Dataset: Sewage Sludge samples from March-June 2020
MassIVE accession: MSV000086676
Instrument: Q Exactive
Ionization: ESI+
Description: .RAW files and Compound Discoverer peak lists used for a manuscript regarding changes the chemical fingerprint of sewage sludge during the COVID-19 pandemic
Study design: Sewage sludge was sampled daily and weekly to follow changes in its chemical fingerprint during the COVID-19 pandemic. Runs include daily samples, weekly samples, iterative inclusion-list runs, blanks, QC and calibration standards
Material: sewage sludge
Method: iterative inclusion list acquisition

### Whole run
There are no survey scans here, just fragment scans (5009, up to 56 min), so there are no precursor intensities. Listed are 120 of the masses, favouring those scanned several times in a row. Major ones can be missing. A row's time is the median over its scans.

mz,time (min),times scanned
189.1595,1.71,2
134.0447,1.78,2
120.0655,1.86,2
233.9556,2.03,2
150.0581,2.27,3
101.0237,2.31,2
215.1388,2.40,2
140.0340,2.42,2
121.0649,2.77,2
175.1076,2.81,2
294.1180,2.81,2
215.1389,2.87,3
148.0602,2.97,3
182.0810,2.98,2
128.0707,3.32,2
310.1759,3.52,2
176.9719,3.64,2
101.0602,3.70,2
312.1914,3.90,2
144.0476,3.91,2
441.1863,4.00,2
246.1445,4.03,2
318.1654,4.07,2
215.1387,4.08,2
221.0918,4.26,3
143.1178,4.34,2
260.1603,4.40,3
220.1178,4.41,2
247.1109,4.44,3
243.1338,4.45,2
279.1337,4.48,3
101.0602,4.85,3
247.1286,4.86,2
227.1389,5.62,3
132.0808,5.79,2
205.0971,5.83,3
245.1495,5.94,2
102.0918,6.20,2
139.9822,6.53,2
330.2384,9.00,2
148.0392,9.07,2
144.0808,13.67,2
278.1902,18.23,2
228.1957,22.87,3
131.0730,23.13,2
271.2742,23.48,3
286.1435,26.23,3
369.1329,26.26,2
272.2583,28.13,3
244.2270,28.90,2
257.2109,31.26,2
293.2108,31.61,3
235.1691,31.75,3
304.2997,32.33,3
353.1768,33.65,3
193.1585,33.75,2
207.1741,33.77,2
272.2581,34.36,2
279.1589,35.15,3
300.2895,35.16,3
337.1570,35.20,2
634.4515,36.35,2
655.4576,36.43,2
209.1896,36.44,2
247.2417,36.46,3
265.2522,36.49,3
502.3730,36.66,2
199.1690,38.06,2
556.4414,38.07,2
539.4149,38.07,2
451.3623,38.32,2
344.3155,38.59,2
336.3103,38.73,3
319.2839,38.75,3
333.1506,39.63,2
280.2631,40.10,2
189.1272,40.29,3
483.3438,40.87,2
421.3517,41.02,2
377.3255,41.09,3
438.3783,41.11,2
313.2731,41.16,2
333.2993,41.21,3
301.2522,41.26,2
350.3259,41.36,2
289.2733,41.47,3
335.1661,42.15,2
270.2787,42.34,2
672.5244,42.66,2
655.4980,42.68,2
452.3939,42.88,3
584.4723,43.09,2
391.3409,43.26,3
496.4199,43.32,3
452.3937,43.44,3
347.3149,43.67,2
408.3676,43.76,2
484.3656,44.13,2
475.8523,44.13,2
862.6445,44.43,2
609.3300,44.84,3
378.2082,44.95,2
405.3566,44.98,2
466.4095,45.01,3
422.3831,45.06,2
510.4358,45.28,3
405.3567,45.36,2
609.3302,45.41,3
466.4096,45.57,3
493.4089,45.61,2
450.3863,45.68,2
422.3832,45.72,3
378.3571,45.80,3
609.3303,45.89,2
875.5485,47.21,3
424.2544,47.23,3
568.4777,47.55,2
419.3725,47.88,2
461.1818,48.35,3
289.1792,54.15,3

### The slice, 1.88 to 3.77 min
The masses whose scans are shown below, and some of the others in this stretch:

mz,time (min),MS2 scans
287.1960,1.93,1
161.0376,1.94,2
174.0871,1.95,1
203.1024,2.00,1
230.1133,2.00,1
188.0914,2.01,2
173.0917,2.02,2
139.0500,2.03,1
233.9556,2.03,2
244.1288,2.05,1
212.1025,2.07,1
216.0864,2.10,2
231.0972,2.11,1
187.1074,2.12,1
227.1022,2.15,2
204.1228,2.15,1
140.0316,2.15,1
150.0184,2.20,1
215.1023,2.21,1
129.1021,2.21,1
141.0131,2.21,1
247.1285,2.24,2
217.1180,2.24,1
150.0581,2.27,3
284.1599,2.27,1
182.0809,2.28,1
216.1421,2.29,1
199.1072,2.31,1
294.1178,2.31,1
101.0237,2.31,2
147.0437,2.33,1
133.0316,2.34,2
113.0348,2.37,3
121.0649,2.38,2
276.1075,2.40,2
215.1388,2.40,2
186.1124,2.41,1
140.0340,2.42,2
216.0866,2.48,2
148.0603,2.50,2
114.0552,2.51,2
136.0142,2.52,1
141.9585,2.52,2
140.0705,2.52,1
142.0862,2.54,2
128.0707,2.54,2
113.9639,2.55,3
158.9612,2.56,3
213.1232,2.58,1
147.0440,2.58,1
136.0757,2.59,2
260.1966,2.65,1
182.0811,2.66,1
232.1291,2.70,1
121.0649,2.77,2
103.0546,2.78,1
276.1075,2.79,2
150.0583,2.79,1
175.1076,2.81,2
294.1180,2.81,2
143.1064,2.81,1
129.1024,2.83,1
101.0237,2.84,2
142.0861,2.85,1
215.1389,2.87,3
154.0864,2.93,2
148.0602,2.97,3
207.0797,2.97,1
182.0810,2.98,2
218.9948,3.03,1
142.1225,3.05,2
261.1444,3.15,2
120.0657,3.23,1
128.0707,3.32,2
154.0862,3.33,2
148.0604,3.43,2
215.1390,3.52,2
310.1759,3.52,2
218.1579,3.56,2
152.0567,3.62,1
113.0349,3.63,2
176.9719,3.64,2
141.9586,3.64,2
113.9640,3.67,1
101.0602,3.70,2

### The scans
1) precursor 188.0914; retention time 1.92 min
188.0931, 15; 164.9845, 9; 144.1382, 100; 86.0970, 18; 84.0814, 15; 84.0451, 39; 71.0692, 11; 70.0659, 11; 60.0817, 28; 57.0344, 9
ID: Fragment formulas: 86.0970 C5H12N+, 84.0814 C5H10N+, 84.0451 C4H6NO+, 70.0659 C4H8N+, 60.0817 C3H10N+, 57.0344 C3H5O+. Best ion formula, uncertain: C8H14NO4+.

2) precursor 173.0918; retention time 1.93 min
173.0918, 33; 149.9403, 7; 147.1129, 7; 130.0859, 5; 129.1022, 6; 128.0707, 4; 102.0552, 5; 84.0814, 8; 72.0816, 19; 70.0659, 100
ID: Fragment formulas: 130.0859 C6H12NO2+, 129.1022 C6H13N2O+, 102.0552 C4H8NO2+, 84.0814 C5H10N+, 72.0816 C4H10N+, 70.0659 C4H8N+. C7H13N2O3+; most likely C7H12N2O3 as [M+H]+. No structure assigned. Estimated probability 0.85.

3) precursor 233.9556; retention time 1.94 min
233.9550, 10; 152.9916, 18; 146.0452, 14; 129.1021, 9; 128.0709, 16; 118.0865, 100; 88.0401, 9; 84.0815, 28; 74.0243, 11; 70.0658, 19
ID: Best ion formula, uncertain: C3H8NO5S3+. This scan alone may not settle the call. Some main peaks are unassigned, so the spectrum may be mixed.

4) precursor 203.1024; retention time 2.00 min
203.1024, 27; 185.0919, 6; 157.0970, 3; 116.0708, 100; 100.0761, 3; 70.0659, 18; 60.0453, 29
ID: Assigned product ions: 185.0919 C8H13N2O3+, 116.0708 C5H10NO2+, 70.0659 C4H8N+, 60.0453 C2H6NO+. [M+H]+ of C8H14N2O4; probably Ser-Pro, NC(CO)C(=O)N1CCCC1C(=O)O or a near isomer. Estimated probability 0.71. Class: Carboxylic acids and derivatives.

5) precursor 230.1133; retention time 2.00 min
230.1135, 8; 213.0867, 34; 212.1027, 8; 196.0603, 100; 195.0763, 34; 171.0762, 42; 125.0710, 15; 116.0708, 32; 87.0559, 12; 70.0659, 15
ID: Neutral losses: NH3 to 213.0867, H2O + NH3 to 195.0763. Fragment formulas: 213.0867 C9H13N2O4+, 195.0763 C9H11N2O3+, 171.0762 C7H11N2O3+, 116.0708 C5H10NO2+. The ion is C9H16N3O4+. Estimated probability 1.00. Class: Carboxylic acids and derivatives.

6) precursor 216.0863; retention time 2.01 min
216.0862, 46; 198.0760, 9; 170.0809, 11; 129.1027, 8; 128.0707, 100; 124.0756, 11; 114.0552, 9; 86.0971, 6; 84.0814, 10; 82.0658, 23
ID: Neutral losses: CH2O2 to 170.0809. Fragment formulas: 170.0809 C8H12NO3+, 128.0707 C6H10NO2+, 82.0658 C5H8N+. C9H14NO5+; most likely C9H13NO5 as [M+H]+. No structure assigned. Estimated probability 0.88. Class: Carboxylic acids and derivatives.
Candidates for C9H13NO5 [M+H]+, with the chance of each:
- O=C(O)C(=O)CC1CCCC(C(=O)O)N1 (in silico), p=0.14
- CC(=O)N1C(C(=O)O)CCCC1C(=O)O (in silico), p=0.06
- 1-acetylpiperidine-2,3-dicarboxylic acid, CC(=O)N1CCCC(C(=O)O)C1C(=O)O, p=0.05
- other, p=0.75

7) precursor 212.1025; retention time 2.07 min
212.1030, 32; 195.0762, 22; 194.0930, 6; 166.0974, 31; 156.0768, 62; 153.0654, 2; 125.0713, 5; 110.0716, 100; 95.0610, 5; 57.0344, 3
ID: Assigned ions: 195.0762 C9H11N2O3+, 194.0930 C9H12N3O2+, 166.0974 C8H12N3O+, 156.0768 C6H10N3O2+, 125.0713 C6H9N2O+, 110.0716 C5H8N3+. C9H14N3O3+; most likely C9H13N3O3 as [M+H]+. No structure assigned. Estimated probability 0.99. Class: Carboxylic acids and derivatives.

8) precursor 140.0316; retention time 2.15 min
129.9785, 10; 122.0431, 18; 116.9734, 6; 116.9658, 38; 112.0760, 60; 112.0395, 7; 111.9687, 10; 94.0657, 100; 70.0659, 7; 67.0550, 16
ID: No formula scored well. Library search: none.

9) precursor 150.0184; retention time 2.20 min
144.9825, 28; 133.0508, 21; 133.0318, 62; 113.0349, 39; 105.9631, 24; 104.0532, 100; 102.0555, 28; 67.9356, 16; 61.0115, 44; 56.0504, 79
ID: No formula scored well. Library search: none.

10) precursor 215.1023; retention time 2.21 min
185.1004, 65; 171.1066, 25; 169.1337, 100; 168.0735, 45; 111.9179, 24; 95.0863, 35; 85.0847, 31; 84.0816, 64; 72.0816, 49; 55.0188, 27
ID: Best ion formula, uncertain: C9H15N2O4+. This ion alone may not settle the call.

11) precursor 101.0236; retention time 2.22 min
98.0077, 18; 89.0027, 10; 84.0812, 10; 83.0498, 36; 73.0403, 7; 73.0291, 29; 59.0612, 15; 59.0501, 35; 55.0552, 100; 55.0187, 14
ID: Neutral losses: CO to 73.0291, CH2O2 to 55.0187. By mass alone: 73.0291 C3H5O2+. No formula scored well. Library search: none.

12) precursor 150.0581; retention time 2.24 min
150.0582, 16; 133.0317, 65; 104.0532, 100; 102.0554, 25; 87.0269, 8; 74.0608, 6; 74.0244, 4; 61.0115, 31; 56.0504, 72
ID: Losses: H3N (ammonia) to 133.0317, CH2O2 (formic acid (or H2O + CO)) to 104.0532. Methionine, C5H11NO2S, [M+H]+, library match (level 2). SMILES CSCCC(N)C(=O)O. (Organic acids and derivatives / Carboxylic acids and derivatives)

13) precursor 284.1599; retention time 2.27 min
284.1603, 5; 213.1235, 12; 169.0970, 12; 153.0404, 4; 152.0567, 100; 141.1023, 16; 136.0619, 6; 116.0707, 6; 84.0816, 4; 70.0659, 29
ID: The ion is C13H22N3O4+.

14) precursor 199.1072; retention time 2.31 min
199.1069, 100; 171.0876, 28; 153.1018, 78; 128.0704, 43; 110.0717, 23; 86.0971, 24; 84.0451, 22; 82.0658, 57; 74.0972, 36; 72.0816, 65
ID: Assigned product ions: 153.1018 C8H13N2O+, 128.0704 C6H10NO2+, 86.0971 C5H12N+, 82.0658 C5H8N+, 74.0972 C4H12N+, 72.0816 C4H10N+. The ion is C9H15N2O3+. Estimated probability 0.92. Class: Carboxylic acids and derivatives.

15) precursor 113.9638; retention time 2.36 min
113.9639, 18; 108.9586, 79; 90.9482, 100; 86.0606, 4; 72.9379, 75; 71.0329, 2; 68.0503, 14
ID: Reads as iron adduct ion (FeC2H4NO+). Estimated probability 0.97.

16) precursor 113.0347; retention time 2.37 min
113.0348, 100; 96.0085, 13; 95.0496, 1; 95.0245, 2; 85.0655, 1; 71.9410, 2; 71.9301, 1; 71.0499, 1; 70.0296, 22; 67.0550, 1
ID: Neutral losses: NH3 to 96.0085, HNCO to 70.0296. Peaks explained: 96.0085 C4H2NO2+, 70.0296 C3H4NO+. Likely Uracil, O=c1cc[nH]c(=O)[nH]1 (C4H4N2O2, [M+H]+). Estimated probability 0.78. Class: Diazines.
Candidates for C4H4N2O2 [M+H]+, with the chance of each:
- Uracil, O=c1cc[nH]c(=O)[nH]1, p=0.78
- other, p=0.22

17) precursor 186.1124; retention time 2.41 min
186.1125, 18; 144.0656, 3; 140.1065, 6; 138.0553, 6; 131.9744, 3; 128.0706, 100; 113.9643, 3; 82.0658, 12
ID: Assigned ions: 140.1065 C8H14NO+, 138.0553 C7H8NO2+, 128.0706 C6H10NO2+, 82.0658 C5H8N+. The ion is C9H16NO3+. Estimated probability 1.00. Class: Carboxylic acids and derivatives.

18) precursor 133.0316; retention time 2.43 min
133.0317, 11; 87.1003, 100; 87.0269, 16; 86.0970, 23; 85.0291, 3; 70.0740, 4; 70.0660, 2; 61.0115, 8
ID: Appears at about the same time as scan 12, and together they fit one molecule, C5H11NO2S, as [M+H]+ there and [M+H-NH3]+ here. From this scan alone: Neutral losses: CH2O2 to 87.0269. No formula scored well. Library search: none.

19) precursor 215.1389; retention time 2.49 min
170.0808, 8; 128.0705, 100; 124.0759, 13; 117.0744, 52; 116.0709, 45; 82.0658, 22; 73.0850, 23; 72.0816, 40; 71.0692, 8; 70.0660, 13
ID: Neutral losses: C3H9NO2 to 124.0759. Peaks explained: 128.0705 C6H10NO2+, 124.0759 C7H10NO+, 116.0709 C5H10NO2+, 82.0658 C5H8N+, 72.0816 C4H10N+, 70.0660 C4H8N+. C10H19N2O3+; most likely C10H18N2O3 as [M+H]+. No structure assigned. Estimated probability 0.83. Class: Carboxylic acids and derivatives.

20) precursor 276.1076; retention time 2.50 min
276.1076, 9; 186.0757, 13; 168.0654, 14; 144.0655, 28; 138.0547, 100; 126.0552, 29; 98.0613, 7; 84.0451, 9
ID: Neutral losses: C5H8O4 to 144.0655. Fragments: 168.0654 C8H10NO3+, 144.0655 C6H10NO3+, 138.0547 C7H8NO2+, 126.0552 C6H8NO2+. [M+H-H2O]+ of C11H19NO8; probably N-Acetylmuramic Acid, CC(=O)NC1C(O)OC(CO)C(O)C1OC(C)C(=O)O or a near isomer. Estimated probability 0.82. Class: Organooxygen compounds.
Candidates, with the chance of each:
- N-Acetylmuramic Acid, CC(=O)NC1C(O)OC(CO)C(O)C1OC(C)C(=O)O as [M+H-H2O]+, p=0.46
- CC(O)=NC1C2OCC(O2)C(O)C1OC(C)C(=O)O as [M+H]+, p=0.13
- other, p=0.41

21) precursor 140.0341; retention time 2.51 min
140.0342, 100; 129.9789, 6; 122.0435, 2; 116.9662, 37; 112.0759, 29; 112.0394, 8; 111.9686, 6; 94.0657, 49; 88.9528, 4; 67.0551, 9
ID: Neutral losses: CO to 112.0394. Best ion formula, uncertain: C6H6NO3+. The call may need more than this one scan.

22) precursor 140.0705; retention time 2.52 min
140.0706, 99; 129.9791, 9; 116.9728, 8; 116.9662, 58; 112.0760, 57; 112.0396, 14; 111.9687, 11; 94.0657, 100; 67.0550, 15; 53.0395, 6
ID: Fragment formulas: 112.0760 C6H10NO+, 94.0657 C6H8N+. The ion is C7H10NO2+. Estimated probability 0.99.

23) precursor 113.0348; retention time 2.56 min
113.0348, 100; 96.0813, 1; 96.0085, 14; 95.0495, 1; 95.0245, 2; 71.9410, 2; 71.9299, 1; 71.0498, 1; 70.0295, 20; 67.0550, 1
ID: Neutral losses: NH3 to 96.0085, HNCO to 70.0295. Peaks explained: 96.0085 C4H2NO2+, 70.0295 C3H4NO+. [M+H]+ of C4H4N2O2; best candidate, uncertain: Uracil, O=c1cc[nH]c(=O)[nH]1. Estimated probability 0.62.
Candidates for C4H4N2O2 [M+H]+, with the chance of each:
- Uracil, O=c1cc[nH]c(=O)[nH]1, p=0.62
- other, p=0.38

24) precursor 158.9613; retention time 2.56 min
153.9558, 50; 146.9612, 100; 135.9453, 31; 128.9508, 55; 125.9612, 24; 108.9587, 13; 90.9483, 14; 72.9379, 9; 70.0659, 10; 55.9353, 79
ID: Reads as inorganic or metal-containing ion. Estimated probability 0.80.

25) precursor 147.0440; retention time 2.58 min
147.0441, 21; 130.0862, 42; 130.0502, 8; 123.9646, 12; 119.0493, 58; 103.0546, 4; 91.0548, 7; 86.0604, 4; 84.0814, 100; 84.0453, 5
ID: Neutral losses: CO to 119.0493. By mass alone: 91.0548 C7H7+, 84.0814 C5H10N+. No formula scored well. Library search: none.

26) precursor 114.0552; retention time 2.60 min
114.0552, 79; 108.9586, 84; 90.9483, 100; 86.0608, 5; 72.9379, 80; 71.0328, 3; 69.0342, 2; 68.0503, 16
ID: Neutral losses: CH2O2 to 68.0503. Best ion formula, uncertain: C5H8NO2+. This scan alone may not settle the call. Some main peaks are unassigned, so the spectrum may be mixed.

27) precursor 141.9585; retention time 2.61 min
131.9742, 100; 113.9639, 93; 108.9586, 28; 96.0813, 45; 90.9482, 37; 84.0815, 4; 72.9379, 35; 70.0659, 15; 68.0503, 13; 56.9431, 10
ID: Reads as inorganic or metal-containing ion. Estimated probability 0.80.

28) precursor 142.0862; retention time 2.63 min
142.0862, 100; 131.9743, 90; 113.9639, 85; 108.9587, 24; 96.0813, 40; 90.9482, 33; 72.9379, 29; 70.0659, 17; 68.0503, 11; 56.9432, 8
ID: Neutral losses: CH2O2 to 96.0813. Fragment formulas: 96.0813 C6H10N+, 70.0659 C4H8N+. Best ion formula, uncertain: C7H12NO2+. Some main peaks are unassigned, so the spectrum may be mixed.

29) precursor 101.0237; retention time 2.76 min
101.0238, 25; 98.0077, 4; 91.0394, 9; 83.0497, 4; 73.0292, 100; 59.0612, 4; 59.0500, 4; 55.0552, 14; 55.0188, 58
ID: Peaks explained: 73.0292 C3H5O2+, 55.0188 C3H3O+. The ion is C4H5O3+. Estimated probability 1.00.

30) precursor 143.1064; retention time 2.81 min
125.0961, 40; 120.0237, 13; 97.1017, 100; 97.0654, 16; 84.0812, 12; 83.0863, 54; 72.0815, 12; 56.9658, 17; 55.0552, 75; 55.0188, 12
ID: Neutral losses: H2O to 125.0961, CH2O2 to 97.1017, C2H6O to 97.0654, C2H4O2 to 83.0863. By mass alone: 125.0961 C8H13O+, 97.1017 C7H13+, 97.0654 C6H9O+, 83.0863 C6H11+, 72.0815 C4H10N+. No formula scored well. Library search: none.

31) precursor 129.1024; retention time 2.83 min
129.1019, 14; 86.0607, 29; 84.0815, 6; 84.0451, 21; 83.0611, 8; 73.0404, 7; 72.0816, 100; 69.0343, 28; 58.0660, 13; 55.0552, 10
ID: Assigned product ions: 86.0607 C4H8NO+, 84.0451 C4H6NO+, 72.0816 C4H10N+, 69.0343 C4H5O+. The ion is C6H13N2O+. Estimated probability 0.94. Class: Carboxylic acids and derivatives. Possibly formed in the source.

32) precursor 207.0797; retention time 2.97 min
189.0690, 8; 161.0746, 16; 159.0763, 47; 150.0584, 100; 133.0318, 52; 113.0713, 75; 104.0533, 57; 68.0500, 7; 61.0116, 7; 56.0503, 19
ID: Fragments: 150.0584 C5H12NO2S+, 113.0713 C5H9N2O+. [M+H]+ of Glycyl-dl-methionine (C7H14N2O3S); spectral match. CSCCC(NC(=O)CN)C(=O)O No standard was run, so an isomer is possible. Class: Organic acids and derivatives / Carboxylic acids and derivatives.

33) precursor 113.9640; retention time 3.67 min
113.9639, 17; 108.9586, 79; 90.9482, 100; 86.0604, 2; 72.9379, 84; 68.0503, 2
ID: Reads as iron adduct ion (FeC2H4NO+). Estimated probability 0.97.

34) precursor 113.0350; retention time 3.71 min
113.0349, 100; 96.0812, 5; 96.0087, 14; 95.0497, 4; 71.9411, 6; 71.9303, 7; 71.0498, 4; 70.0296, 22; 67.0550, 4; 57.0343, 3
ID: Neutral losses: NH3 to 96.0087, HNCO to 70.0296. Assigned product ions: 96.0087 C4H2NO2+, 70.0296 C3H4NO+, 57.0343 C3H5O+. Likely Uracil, O=c1cc[nH]c(=O)[nH]1 (C4H4N2O2, [M+H]+). Estimated probability 0.81.
Candidates for C4H4N2O2 [M+H]+, with the chance of each:
- Uracil, O=c1cc[nH]c(=O)[nH]1, p=0.81
- other, p=0.19

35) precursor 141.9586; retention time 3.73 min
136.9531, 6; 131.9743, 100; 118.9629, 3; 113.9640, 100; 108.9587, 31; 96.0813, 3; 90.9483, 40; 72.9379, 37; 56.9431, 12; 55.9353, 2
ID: Reads as inorganic or metal-containing ion. Estimated probability 0.80.

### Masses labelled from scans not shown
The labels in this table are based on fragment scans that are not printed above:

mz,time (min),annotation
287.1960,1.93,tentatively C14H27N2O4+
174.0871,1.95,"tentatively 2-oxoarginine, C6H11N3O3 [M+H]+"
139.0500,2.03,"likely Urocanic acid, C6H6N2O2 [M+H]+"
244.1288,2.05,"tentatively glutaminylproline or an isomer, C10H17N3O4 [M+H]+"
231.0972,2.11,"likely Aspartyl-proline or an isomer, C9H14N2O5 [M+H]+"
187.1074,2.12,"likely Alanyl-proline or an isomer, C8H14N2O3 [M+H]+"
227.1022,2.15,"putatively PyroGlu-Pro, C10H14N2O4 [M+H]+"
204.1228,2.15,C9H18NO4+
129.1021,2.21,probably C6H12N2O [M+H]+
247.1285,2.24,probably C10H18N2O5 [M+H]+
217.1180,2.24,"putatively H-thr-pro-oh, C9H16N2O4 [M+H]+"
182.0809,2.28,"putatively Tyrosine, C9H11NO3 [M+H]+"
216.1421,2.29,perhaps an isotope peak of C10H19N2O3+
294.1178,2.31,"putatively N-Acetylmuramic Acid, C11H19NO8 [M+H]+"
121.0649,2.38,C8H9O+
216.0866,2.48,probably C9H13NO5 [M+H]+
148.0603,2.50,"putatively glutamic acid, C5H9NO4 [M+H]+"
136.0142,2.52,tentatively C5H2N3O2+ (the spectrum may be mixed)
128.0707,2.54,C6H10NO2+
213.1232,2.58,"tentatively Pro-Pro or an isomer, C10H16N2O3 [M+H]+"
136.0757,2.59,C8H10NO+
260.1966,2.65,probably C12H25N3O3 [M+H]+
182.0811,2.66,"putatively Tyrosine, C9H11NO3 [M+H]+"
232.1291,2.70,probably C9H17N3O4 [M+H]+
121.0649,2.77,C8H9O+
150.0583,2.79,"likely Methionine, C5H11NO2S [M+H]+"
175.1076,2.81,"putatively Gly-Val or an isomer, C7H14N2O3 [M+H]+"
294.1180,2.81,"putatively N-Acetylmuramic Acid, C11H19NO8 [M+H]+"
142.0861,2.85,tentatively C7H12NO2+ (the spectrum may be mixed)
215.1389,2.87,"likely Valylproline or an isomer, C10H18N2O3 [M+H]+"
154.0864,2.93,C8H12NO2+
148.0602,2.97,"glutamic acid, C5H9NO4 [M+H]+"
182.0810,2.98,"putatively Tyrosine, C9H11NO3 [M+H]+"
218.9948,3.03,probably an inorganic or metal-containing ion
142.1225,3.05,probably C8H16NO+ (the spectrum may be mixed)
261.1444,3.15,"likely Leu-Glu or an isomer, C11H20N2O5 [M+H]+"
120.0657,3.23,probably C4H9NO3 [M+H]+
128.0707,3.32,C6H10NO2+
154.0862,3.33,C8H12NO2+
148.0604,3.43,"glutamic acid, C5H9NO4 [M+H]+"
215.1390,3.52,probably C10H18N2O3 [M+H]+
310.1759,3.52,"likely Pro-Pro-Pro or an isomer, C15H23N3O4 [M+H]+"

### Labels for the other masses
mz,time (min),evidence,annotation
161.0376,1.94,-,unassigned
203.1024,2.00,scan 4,"likely Ser-Pro or an isomer, C8H14N2O4 [M+H]+"
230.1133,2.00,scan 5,C9H16N3O4+
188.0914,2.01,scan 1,tentatively C8H14NO4+
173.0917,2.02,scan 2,probably C7H12N2O3 [M+H]+
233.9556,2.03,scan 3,tentatively C3H8NO5S3+ (the spectrum may be mixed)
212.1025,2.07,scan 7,probably C9H13N3O3 [M+H]+
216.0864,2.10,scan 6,probably C9H13NO5 [M+H]+
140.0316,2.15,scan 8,unassigned
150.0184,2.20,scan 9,unassigned
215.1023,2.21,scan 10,tentatively C9H15N2O4+
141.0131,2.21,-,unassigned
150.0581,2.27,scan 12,"putatively Methionine, C5H11NO2S [M+H]+"
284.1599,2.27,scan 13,probably C13H22N3O4+
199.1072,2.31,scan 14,C9H15N2O3+
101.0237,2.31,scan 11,unassigned
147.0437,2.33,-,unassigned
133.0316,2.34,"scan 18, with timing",probably [M+H-NH3]+ of the molecule that gives 150.0581 (putatively Methionine)
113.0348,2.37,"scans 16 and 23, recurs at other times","likely Uracil, C4H4N2O2 [M+H]+ (perhaps background, or a peak's tail)"
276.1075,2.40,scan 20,"likely N-Acetylmuramic Acid or an isomer, C11H19NO8 [M+H-H2O]+"
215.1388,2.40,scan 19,probably C10H18N2O3 [M+H]+
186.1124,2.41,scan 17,C9H16NO3+
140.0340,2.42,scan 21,tentatively C6H6NO3+
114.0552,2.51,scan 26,tentatively C5H8NO2+ (the spectrum may be mixed)
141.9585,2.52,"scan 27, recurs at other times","probably an inorganic or metal-containing ion (perhaps background, or a peak's tail)"
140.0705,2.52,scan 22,C7H10NO2+
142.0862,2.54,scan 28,tentatively C7H12NO2+ (the spectrum may be mixed)
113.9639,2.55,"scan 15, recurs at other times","probably an iron adduct ion (perhaps background, or a peak's tail)"
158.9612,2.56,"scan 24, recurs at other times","probably an inorganic or metal-containing ion (perhaps background, or a peak's tail)"
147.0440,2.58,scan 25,unassigned
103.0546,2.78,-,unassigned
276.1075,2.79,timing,probably [M+H-H2O]+ of the molecule that gives 294.1180 (putatively N-Acetylmuramic Acid)
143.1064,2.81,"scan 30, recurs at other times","unassigned (perhaps background, or a peak's tail)"
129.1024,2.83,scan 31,C6H13N2O+
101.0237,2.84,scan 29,C4H5O3+
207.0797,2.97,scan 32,"putatively Glycyl-dl-methionine, C7H14N2O3S [M+H]+"
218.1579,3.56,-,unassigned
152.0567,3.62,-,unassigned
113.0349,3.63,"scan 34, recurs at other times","likely Uracil, C4H4N2O2 [M+H]+ (perhaps background, or a peak's tail)"
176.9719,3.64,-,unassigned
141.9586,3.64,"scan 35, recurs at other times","probably an inorganic or metal-containing ion (perhaps background, or a peak's tail)"
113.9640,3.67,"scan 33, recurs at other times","probably an iron adduct ion (perhaps background, or a peak's tail)"
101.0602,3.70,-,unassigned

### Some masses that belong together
- At 2.27 min, 2 masses probably come from one molecule, putatively Methionine (C5H11NO2S): 150.0581 [M+H]+ and 133.0316 [M+H-NH3]+.
- At 2.81 min, 2 masses probably come from one molecule, putatively N-Acetylmuramic Acid (C11H19NO8): 294.1180 [M+H]+ and 276.1075 [M+H-H2O]+.